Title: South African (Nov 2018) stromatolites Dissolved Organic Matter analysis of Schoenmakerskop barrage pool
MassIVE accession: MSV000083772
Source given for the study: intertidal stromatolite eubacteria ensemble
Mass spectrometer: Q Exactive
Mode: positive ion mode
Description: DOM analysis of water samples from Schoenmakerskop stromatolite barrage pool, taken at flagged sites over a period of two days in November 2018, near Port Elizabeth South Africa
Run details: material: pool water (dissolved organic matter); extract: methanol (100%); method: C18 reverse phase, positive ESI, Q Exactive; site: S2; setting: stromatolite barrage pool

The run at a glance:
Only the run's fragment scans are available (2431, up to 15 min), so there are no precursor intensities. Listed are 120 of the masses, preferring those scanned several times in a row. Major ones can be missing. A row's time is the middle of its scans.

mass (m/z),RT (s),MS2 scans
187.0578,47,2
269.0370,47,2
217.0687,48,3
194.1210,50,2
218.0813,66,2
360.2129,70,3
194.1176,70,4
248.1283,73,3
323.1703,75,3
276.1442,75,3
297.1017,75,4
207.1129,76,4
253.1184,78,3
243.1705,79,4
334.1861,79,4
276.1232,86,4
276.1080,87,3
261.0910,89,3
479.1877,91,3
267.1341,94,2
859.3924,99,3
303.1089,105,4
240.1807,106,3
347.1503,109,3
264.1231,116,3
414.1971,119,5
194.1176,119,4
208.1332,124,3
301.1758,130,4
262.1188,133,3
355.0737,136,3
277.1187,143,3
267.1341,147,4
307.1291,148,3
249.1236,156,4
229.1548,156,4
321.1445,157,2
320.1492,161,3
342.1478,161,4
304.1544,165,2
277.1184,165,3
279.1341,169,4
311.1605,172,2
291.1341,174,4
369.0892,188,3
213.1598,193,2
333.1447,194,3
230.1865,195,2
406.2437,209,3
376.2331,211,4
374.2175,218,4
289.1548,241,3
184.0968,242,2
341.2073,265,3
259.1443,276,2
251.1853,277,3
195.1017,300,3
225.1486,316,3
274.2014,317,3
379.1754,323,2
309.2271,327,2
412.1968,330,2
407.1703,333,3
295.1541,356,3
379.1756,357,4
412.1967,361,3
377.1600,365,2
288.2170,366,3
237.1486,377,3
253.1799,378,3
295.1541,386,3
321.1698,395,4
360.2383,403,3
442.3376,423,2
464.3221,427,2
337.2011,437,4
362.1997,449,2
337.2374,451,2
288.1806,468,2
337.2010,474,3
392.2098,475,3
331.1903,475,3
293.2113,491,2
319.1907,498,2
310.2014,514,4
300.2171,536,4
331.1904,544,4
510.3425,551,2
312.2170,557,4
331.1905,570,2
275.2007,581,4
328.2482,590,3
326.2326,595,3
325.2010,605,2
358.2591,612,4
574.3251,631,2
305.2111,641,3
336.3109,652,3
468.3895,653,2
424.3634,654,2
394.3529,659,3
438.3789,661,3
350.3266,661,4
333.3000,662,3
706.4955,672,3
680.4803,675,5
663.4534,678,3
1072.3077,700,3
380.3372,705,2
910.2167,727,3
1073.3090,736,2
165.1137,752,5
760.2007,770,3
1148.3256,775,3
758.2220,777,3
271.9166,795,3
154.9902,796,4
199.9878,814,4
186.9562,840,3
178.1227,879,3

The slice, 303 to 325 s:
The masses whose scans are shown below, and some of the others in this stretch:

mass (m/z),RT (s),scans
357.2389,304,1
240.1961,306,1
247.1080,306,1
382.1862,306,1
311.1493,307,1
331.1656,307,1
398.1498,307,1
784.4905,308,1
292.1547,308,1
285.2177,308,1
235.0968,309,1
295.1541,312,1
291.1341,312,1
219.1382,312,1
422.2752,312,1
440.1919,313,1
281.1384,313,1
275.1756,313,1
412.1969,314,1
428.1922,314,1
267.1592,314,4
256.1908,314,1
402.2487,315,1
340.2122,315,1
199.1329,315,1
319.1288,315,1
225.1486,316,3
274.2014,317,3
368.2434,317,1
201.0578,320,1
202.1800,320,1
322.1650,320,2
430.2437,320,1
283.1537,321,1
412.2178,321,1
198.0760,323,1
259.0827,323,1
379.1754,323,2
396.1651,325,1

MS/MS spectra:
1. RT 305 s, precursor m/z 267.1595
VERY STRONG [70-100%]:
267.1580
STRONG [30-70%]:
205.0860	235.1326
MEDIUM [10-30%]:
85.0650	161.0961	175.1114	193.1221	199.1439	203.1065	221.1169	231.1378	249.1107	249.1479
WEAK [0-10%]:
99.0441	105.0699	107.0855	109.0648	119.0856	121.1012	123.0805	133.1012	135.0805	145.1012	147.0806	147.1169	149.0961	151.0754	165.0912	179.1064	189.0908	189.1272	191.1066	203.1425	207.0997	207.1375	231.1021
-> The ion is C15H23O4+. Confidence 1.00.
Peaks: 85.0650 C5H9O+; 99.0441 C5H7O2+; 105.0699 C8H9+; 107.0855 C8H11+; 109.0648 C7H9O+; 119.0856 C9H11+; 123.0805 C8H11O+; 133.1012 C10H13+; 135.0805 C9H11O+; 145.1012 C11H13+; 147.0806 C10H11O+; 147.1169 C11H15+; 149.0961 C10H13O+; 151.0754 C9H11O2+; 161.0961 C11H13O+; 165.0912 C10H13O2+; 175.1114 C12H15O+ (C3H8O3 lost); 179.1064 C11H15O2+ (C4H8O2 lost); 189.0908 C12H13O2+; 189.1272 C13H17O+ (C2H6O3 lost); 191.1066 C12H15O2+ (C3H8O2 lost); 193.1221 C12H17O2+ (C3H6O2 lost); 203.1065 C13H15O2+; 203.1425 C14H19O+ (CH2O2 + H2O lost); 205.0860 C12H13O3+; 207.1375 C13H19O2+ (C2H4O2 lost); 221.1169 C13H17O3+ (C2H6O lost); 231.1378 C15H19O2+ (2 H2O lost); 235.1326 C14H19O3+ (CH4O lost); 249.1479 C15H21O3+ (H2O lost); 267.1580 precursor

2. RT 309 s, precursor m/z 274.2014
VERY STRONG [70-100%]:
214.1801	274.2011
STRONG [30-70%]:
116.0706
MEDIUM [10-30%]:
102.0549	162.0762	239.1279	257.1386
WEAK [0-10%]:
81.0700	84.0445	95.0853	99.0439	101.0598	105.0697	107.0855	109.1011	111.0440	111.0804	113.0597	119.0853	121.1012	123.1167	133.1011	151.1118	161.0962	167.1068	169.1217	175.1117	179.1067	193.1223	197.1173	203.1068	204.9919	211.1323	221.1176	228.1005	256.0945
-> C14H28NO4+; most likely C14H27NO4 as [M+H]+. No structure assigned. Confidence 0.93.
Chance of each structure for C14H27NO4 [M+H]+: 3-[2-carboxyethyl(octyl)amino]propanoic acid, CCCCCCCCN(CCC(=O)O)CCC(=O)O 36%; 3-[2-carboxyethyl(2-ethylhexyl)amino]propanoic acid, CCCCC(CC)CN(CCC(=O)O)CCC(=O)O 18%; something else 46%
Peaks: 84.0445 C4H6NO+; 102.0549 C4H8NO2+; 113.0597 C6H9O2+; 116.0706 C5H10NO2+; 162.0762 C6H12NO4+; 175.1117 C12H15O+; 179.1067 C11H15O2+; 193.1223 C12H17O2+; 197.1173 C11H17O3+; 211.1323 C12H19O3+; 214.1801 C12H24NO2+ (C2H4O2 lost); 274.2011 precursor

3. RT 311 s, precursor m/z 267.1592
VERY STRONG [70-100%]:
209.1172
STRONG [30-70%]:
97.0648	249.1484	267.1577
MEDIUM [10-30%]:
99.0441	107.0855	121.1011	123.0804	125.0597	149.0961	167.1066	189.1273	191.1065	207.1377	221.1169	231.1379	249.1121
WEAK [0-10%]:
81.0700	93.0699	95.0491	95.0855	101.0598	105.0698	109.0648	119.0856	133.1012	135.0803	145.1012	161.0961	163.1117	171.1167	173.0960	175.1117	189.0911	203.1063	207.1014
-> The ion is C15H23O4+. Confidence 1.00.
Peaks: 81.0700 C6H9+; 93.0699 C7H9+; 95.0491 C6H7O+; 95.0855 C7H11+; 97.0648 C6H9O+; 99.0441 C5H7O2+; 101.0598 C5H9O2+; 105.0698 C8H9+; 107.0855 C8H11+; 109.0648 C7H9O+; 119.0856 C9H11+; 123.0804 C8H11O+; 125.0597 C7H9O2+; 133.1012 C10H13+; 135.0803 C9H11O+; 145.1012 C11H13+; 149.0961 C10H13O+; 161.0961 C11H13O+; 163.1117 C11H15O+; 167.1066 C10H15O2+; 171.1167 C13H15+; 173.0960 C12H13O+; 175.1117 C12H15O+ (C3H8O3 lost); 189.0911 C12H13O2+; 189.1273 C13H17O+ (C2H6O3 lost); 191.1065 C12H15O2+ (C3H8O2 lost); 203.1063 C13H15O2+; 207.1014 C12H15O3+ (C3H8O lost); 207.1377 C13H19O2+ (C2H4O2 lost); 209.1172 C12H17O3+ (C3H6O lost); 221.1169 C13H17O3+ (C2H6O lost); 231.1379 C15H19O2+ (2 H2O lost); 249.1484 C15H21O3+ (H2O lost); 267.1577 precursor

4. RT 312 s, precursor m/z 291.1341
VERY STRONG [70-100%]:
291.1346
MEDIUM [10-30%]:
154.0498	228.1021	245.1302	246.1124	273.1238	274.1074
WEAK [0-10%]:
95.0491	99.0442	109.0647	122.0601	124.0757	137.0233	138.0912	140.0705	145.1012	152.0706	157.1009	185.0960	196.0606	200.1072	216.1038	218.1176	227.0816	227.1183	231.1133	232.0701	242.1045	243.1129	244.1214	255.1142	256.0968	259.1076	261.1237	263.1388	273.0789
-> C15H19N2O4+; most likely C15H18N2O4 as [M+H]+. No structure assigned. Confidence 0.79.
Peaks: 95.0491 C6H7O+; 99.0442 C5H7O2+; 109.0647 C7H9O+; 122.0601 C7H8NO+; 124.0757 C7H10NO+; 137.0233 C7H5O3+; 138.0912 C8H12NO+; 140.0705 C7H10NO2+; 145.1012 C11H13+; 152.0706 C8H10NO2+; 154.0498 C7H8NO3+; 157.1009 C12H13+; 185.0960 C13H13O+; 196.0606 C9H10NO4+ (C6H9N lost); 200.1072 C13H14NO+ (C2H5NO3 lost); 218.1176 C13H16NO2+ (C2H3NO2 lost); 227.0816 C13H11N2O2+; 227.1183 C14H15N2O+ (CH2O2 + H2O lost); 228.1021 C14H14NO2+ (CH5NO2 lost); 231.1133 C13H15N2O2+ (C2H4O2 lost); 242.1045 C14H14N2O2+•; 243.1129 C14H15N2O2+ (CH4O2 lost); 244.1214 C14H16N2O2+•; 246.1124 C14H16NO3+ (CH3NO lost); 256.0968 C15H14NO3+ (H2O + NH3 lost); 259.1076 C14H15N2O3+ (CH4O lost); 261.1237 C14H17N2O3+ (CH2O lost); 263.1388 C14H19N2O3+ (CO lost); 273.1238 C15H17N2O3+ (H2O lost); 274.1074 C15H16NO4+ (NH3 lost); 291.1346 precursor

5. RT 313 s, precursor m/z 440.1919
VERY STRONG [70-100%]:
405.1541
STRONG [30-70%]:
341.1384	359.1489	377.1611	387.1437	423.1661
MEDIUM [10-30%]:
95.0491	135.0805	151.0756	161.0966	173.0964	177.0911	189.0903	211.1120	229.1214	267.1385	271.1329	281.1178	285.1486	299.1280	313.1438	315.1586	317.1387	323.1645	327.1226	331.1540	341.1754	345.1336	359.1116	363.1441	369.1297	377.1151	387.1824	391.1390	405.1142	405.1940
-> C21H30NO9+; most likely C21H26O9 as [M+NH4]+. No structure assigned. Confidence 0.94.
Peaks: 95.0491 C6H7O+; 135.0805 C9H11O+; 151.0756 C9H11O2+; 161.0966 C11H13O+; 173.0964 C12H13O+; 177.0911 C11H13O2+; 189.0903 C12H13O2+; 211.1120 C15H15O+; 229.1214 C15H17O2+; 267.1385 C18H19O2+; 271.1329 C17H19O3+; 281.1178 C18H17O3+; 285.1486 C18H21O3+; 299.1280 C18H19O4+; 313.1438 C19H21O4+; 315.1586 C19H23O4+; 317.1387 C18H21O5+; 327.1226 C19H19O5+; 331.1540 C19H23O5+; 341.1384 C20H21O5+; 345.1336 C19H21O6+; 359.1116 C19H19O7+; 359.1489 C20H23O6+; 363.1441 C19H23O7+ (C2H7NO2 lost); 387.1437 C21H23O7+ (2 H2O + NH3 lost); 391.1390 C20H23O8+; 405.1541 C21H25O8+ (H2O + NH3 lost); 423.1661 C21H27O9+ (NH3 lost)

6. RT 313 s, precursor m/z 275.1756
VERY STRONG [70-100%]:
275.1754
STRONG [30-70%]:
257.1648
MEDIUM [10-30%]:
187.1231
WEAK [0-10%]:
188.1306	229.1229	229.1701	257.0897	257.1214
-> C16H23N2O2+; most likely C16H22N2O2 as [M+H]+. No structure assigned. Confidence 0.91.
Chance of each structure for C16H22N2O2 [M+H]+: CC(C)(Cc1nc2ccc(C(C)(C)C)cc2[nH]1)C(=O)O 30%; CC(C)c1ccc2c(c1)nc(CC(C)(C)C(=O)O)n2C 3%; something else 67%
Peaks: 187.1231 C12H15N2+ (C4H8O2 lost); 229.1701 C15H21N2+ (CH2O2 lost); 257.1648 C16H21N2O+ (H2O lost); 275.1754 precursor

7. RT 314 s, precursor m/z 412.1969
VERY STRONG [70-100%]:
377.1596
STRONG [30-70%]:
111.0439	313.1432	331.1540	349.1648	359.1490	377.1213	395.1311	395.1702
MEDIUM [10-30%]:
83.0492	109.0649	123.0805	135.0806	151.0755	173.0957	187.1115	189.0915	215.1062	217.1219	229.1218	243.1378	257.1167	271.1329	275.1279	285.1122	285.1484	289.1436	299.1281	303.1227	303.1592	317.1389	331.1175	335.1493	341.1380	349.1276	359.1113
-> C20H30NO8+; most likely C20H26O8 as [M+NH4]+. No structure assigned. Confidence 0.93.
Peaks: 83.0492 C5H7O+; 109.0649 C7H9O+; 111.0439 C6H7O2+; 123.0805 C8H11O+; 135.0806 C9H11O+; 151.0755 C9H11O2+; 173.0957 C12H13O+; 187.1115 C13H15O+; 189.0915 C12H13O2+; 215.1062 C14H15O2+; 217.1219 C14H17O2+; 229.1218 C15H17O2+; 243.1378 C16H19O2+; 271.1329 C17H19O3+; 275.1279 C16H19O4+; 285.1122 C17H17O4+; 285.1484 C18H21O3+; 289.1436 C17H21O4+; 299.1281 C18H19O4+; 303.1227 C17H19O5+; 303.1592 C18H23O4+; 313.1432 C19H21O4+; 317.1389 C18H21O5+; 331.1175 C18H19O6+; 331.1540 C19H23O5+; 335.1493 C18H23O6+ (C2H7NO2 lost); 341.1380 C20H21O5+; 349.1276 C18H21O7+; 349.1648 C19H25O6+ (CH5NO2 lost); 359.1490 C20H23O6+ (2 H2O + NH3 lost); 377.1596 C20H25O7+ (H2O + NH3 lost); 395.1702 C20H27O8+ (NH3 lost)

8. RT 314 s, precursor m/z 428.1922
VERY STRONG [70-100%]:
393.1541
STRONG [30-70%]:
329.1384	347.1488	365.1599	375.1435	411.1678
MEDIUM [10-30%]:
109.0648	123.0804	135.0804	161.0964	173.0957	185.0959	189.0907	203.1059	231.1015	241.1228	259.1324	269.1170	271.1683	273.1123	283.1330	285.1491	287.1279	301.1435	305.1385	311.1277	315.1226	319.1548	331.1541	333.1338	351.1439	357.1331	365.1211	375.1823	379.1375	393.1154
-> C20H30NO9+; most likely C20H26O9 as [M+NH4]+. No structure assigned. Confidence 0.95.
Peaks: 109.0648 C7H9O+; 123.0804 C8H11O+; 135.0804 C9H11O+; 161.0964 C11H13O+; 173.0957 C12H13O+; 185.0959 C13H13O+; 189.0907 C12H13O2+; 203.1059 C13H15O2+; 231.1015 C14H15O3+; 259.1324 C16H19O3+; 269.1170 C17H17O3+; 271.1683 C18H23O2+; 283.1330 C18H19O3+; 285.1491 C18H21O3+; 287.1279 C17H19O4+; 301.1435 C18H21O4+; 305.1385 C17H21O5+; 311.1277 C19H19O4+; 315.1226 C18H19O5+; 319.1548 C18H23O5+; 329.1384 C19H21O5+; 331.1541 C19H23O5+; 333.1338 C18H21O6+; 347.1488 C19H23O6+; 351.1439 C18H23O7+ (C2H7NO2 lost); 357.1331 C20H21O6+; 365.1599 C19H25O7+ (CH5NO2 lost); 375.1435 C20H23O7+ (2 H2O + NH3 lost); 379.1375 C19H23O8+; 393.1541 C20H25O8+ (H2O + NH3 lost)

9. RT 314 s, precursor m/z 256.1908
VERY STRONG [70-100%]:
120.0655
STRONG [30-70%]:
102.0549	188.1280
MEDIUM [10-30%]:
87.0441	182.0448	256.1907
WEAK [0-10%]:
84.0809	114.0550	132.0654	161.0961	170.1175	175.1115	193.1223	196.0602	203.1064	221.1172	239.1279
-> The ion is C14H26NO3+. Confidence 0.99.
Peaks: 84.0809 C5H10N+; 87.0441 C4H7O2+; 102.0549 C4H8NO2+; 120.0655 C4H10NO3+; 132.0654 C5H10NO3+; 170.1175 C9H16NO2+ (C5H10O lost); 188.1280 C9H18NO3+ (C5H8 lost); 256.1907 precursor

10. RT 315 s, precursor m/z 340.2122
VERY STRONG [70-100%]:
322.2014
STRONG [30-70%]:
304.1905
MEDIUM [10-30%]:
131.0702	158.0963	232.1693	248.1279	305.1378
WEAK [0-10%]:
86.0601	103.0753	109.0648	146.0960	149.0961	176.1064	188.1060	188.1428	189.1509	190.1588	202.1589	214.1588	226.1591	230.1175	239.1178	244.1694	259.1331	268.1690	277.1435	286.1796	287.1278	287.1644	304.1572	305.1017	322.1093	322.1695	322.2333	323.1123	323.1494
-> C18H30NO5+; most likely C18H29NO5 as [M+H]+. No structure assigned. Confidence 0.98.
Peaks: 86.0601 C4H8NO+; 131.0702 C6H11O3+; 146.0960 C10H12N+; 158.0963 C11H12N+; 176.1064 C11H14NO+; 190.1588 C13H20N+; 202.1589 C14H20N+; 214.1588 C15H20N+; 226.1591 C16H20N+; 232.1693 C15H22NO+; 244.1694 C16H22NO+; 259.1331 C16H19O3+; 277.1435 C16H21O4+; 286.1796 C18H24NO2+ (3 H2O lost); 304.1905 C18H26NO3+ (2 H2O lost); 322.2014 C18H28NO4+ (H2O lost)

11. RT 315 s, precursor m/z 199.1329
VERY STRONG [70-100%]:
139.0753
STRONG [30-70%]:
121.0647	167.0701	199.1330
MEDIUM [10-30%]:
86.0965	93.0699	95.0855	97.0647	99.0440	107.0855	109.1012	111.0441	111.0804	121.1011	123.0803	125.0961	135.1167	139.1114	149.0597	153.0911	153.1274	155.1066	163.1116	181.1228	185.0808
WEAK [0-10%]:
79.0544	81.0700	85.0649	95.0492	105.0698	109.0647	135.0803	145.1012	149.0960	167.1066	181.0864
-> Losses from the precursor: H2O to 181.1228, 2 H2O to 163.1116, CH2O2 to 153.1274, CH2O2 + H2O to 135.1167. By mass alone: 167.1066 C10H15O2+, 155.1066 C9H15O2+, 153.1274 C10H17O+, 153.0911 C9H13O2+, 139.1114 C9H15O+, 139.0753 C8H11O2+, 135.1167 C10H15+, 125.0961 C8H13O+, 123.0803 C8H11O+, 111.0804 C7H11O+, 111.0441 C6H7O2+, 109.1012 C8H13+, 109.0647 C7H9O+, 107.0855 C8H11+, 99.0440 C5H7O2+, 97.0647 C6H9O+, 95.0855 C7H11+, 95.0492 C6H7O+, 93.0699 C7H9+, 85.0649 C5H9O+, 81.0700 C6H9+, 79.0544 C6H7+. No confident formula. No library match.

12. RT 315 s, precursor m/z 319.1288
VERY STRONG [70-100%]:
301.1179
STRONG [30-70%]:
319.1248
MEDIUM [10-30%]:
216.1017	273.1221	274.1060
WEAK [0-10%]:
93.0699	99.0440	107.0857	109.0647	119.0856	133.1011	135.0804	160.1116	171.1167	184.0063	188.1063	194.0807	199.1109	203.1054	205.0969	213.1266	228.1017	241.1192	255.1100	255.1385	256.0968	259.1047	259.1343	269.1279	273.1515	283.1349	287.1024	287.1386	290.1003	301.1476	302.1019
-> The ion is C16H19N2O5+. Confidence 0.98.
Peaks: 99.0440 C5H7O2+; 107.0857 C8H11+; 109.0647 C7H9O+; 119.0856 C9H11+; 133.1011 C10H13+; 160.1116 C11H14N+; 188.1063 C12H14NO+; 194.0807 C10H12NO3+; 199.1109 C14H15O+; 205.0969 C11H13N2O2+; 213.1266 C15H17O+; 216.1017 C13H14NO2+; 228.1017 C14H14NO2+ (C2H5NO3 lost); 256.0968 C15H14NO3+ (CH5NO2 lost); 287.1024 C15H15N2O4+ (CH4O lost); 301.1179 C16H17N2O4+ (H2O lost); 302.1019 C16H16NO5+ (NH3 lost)

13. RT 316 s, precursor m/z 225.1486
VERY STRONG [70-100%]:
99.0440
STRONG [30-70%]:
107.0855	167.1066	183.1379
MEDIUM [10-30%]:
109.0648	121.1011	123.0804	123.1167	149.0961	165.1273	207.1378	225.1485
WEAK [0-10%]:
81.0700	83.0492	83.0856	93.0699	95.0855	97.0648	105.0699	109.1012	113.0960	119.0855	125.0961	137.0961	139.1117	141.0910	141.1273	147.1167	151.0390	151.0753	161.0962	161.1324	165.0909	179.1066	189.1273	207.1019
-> The ion is C13H21O3+. Confidence 1.00.
Peaks: 81.0700 C6H9+; 83.0856 C6H11+; 95.0855 C7H11+; 97.0648 C6H9O+; 99.0440 C5H7O2+; 105.0699 C8H9+; 107.0855 C8H11+; 109.0648 C7H9O+; 113.0960 C7H13O+; 119.0855 C9H11+; 123.0804 C8H11O+; 123.1167 C9H15+; 125.0961 C8H13O+; 139.1117 C9H15O+ (C4H6O2 lost); 147.1167 C11H15+ (C2H6O3 lost); 149.0961 C10H13O+ (C3H8O2 lost); 151.0753 C9H11O2+ (C4H10O lost); 165.1273 C11H17O+ (C2H4O2 lost); 167.1066 C10H15O2+ (C3H6O lost); 183.1379 C11H19O2+ (C2H2O lost); 189.1273 C13H17O+ (2 H2O lost); 207.1378 C13H19O2+ (H2O lost); 225.1485 precursor

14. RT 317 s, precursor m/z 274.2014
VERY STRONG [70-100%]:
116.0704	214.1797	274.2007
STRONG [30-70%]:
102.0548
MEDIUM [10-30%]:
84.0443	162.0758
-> C14H28NO4+; most likely C14H27NO4 as [M+H]+. No structure assigned. Confidence 0.99. Class: Carboxylic acids and derivatives.
Chance of each structure for C14H27NO4 [M+H]+: 3-[2-carboxyethyl(octyl)amino]propanoic acid, CCCCCCCCN(CCC(=O)O)CCC(=O)O 36%; 3-[2-carboxyethyl(2-ethylhexyl)amino]propanoic acid, CCCCC(CC)CN(CCC(=O)O)CCC(=O)O 18%; something else 46%
Peaks: 84.0443 C4H6NO+; 102.0548 C4H8NO2+; 116.0704 C5H10NO2+; 162.0758 C6H12NO4+; 214.1797 C12H24NO2+ (C2H4O2 lost); 274.2007 precursor

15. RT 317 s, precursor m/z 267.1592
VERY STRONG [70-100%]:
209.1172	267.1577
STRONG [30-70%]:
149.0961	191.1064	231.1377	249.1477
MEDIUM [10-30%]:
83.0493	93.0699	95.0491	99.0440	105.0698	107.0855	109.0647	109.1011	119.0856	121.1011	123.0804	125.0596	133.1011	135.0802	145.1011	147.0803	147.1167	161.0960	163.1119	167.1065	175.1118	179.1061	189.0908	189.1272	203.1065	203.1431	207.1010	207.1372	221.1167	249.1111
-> The ion is C15H23O4+. Confidence 1.00.
Peaks: 83.0493 C5H7O+; 93.0699 C7H9+; 95.0491 C6H7O+; 99.0440 C5H7O2+; 105.0698 C8H9+; 107.0855 C8H11+; 109.0647 C7H9O+; 109.1011 C8H13+; 119.0856 C9H11+; 123.0804 C8H11O+; 125.0596 C7H9O2+; 133.1011 C10H13+; 135.0802 C9H11O+; 145.1011 C11H13+; 147.0803 C10H11O+; 147.1167 C11H15+; 149.0961 C10H13O+; 161.0960 C11H13O+; 163.1119 C11H15O+; 167.1065 C10H15O2+; 175.1118 C12H15O+ (C3H8O3 lost); 179.1061 C11H15O2+ (C4H8O2 lost); 189.0908 C12H13O2+; 189.1272 C13H17O+ (C2H6O3 lost); 191.1064 C12H15O2+ (C3H8O2 lost); 203.1065 C13H15O2+; 203.1431 C14H19O+ (CH2O2 + H2O lost); 207.1010 C12H15O3+ (C3H8O lost); 207.1372 C13H19O2+ (C2H4O2 lost); 209.1172 C12H17O3+ (C3H6O lost); 221.1167 C13H17O3+ (C2H6O lost); 231.1377 C15H19O2+ (2 H2O lost); 249.1477 C15H21O3+ (H2O lost); 267.1577 precursor

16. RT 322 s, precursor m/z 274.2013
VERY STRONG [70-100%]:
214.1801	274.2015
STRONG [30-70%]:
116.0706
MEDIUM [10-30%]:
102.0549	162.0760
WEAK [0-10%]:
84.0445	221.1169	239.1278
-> The ion is C14H28NO4+. Confidence 1.00. Class: Carboxylic acids and derivatives.
Peaks: 84.0445 C4H6NO+; 102.0549 C4H8NO2+; 116.0706 C5H10NO2+; 162.0760 C6H12NO4+; 214.1801 C12H24NO2+ (C2H4O2 lost); 274.2015 precursor

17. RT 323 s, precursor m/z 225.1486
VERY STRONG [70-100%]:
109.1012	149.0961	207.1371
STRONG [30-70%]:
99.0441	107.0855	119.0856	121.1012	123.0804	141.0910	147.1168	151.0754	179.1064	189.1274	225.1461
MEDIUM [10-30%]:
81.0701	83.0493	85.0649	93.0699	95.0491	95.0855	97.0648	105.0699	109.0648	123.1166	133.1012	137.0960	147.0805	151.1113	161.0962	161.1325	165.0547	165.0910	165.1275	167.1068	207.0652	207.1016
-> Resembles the [M+H]+ spectrum of 7-methylidene-10-oxo-4-propan-2-ylundec-5-enoic acid (C=C(C=CC(CCC(=O)O)C(C)C)CCC(C)=O, m/z 253.1798); the precursor differs by -C2H4. (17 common, 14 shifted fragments) That gives C13H20O3 ([M+H]+). The formula is firmer than the structure.
Peaks: 81.0701 C6H9+; 83.0493 C5H7O+; 85.0649 C5H9O+; 93.0699 C7H9+; 95.0491 C6H7O+; 95.0855 C7H11+; 97.0648 C6H9O+; 99.0441 C5H7O2+; 105.0699 C8H9+; 107.0855 C8H11+; 109.0648 C7H9O+; 109.1012 C8H13+; 119.0856 C9H11+; 123.0804 C8H11O+; 133.1012 C10H13+ (C3H8O3 lost); 137.0960 C9H13O+ (C4H8O2 lost); 141.0910 C8H13O2+ (C5H8O lost); 147.0805 C10H11O+; 147.1168 C11H15+ (C2H6O3 lost); 149.0961 C10H13O+ (C3H8O2 lost); 151.0754 C9H11O2+ (C4H10O lost); 161.0962 C11H13O+; 161.1325 C12H17+ (CH2O2 + H2O lost); 165.0910 C10H13O2+ (C3H8O lost); 165.1275 C11H17O+ (C2H4O2 lost); 167.1068 C10H15O2+ (C3H6O lost); 179.1064 C11H15O2+ (C2H6O lost); 189.1274 C13H17O+ (2 H2O lost); 207.1371 C13H19O2+ (H2O lost); 225.1461 precursor

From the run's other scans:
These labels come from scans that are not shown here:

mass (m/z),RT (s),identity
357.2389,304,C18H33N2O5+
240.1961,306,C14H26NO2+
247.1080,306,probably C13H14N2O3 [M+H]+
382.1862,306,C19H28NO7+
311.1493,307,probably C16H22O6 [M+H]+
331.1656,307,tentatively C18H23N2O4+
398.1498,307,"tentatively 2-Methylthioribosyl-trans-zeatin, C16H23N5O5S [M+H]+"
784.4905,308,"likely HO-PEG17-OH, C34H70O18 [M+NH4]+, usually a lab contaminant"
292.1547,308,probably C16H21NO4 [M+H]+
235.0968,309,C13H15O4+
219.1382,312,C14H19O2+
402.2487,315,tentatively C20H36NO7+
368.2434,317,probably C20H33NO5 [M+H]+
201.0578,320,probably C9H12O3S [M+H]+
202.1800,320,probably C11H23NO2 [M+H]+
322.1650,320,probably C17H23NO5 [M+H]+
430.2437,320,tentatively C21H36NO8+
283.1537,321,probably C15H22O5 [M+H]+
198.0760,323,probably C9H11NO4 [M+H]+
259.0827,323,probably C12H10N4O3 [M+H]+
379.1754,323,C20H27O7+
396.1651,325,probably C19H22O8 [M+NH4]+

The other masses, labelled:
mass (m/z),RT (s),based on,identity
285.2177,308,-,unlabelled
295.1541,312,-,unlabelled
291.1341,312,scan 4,probably C15H18N2O4 [M+H]+
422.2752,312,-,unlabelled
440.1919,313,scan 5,probably C21H26O9 [M+NH4]+
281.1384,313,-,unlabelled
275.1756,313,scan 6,probably C16H22N2O2 [M+H]+
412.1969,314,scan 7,probably C20H26O8 [M+NH4]+
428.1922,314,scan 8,probably C20H26O9 [M+NH4]+
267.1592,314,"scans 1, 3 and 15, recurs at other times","C15H23O4+ (perhaps background, or a peak's tail)"
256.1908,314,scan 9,C14H26NO3+
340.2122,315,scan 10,probably C18H29NO5 [M+H]+
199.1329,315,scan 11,unlabelled
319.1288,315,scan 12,C16H19N2O5+
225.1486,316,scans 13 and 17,probably C13H20O3 [M+H]+
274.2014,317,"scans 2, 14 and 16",probably C14H27NO4 [M+H]+
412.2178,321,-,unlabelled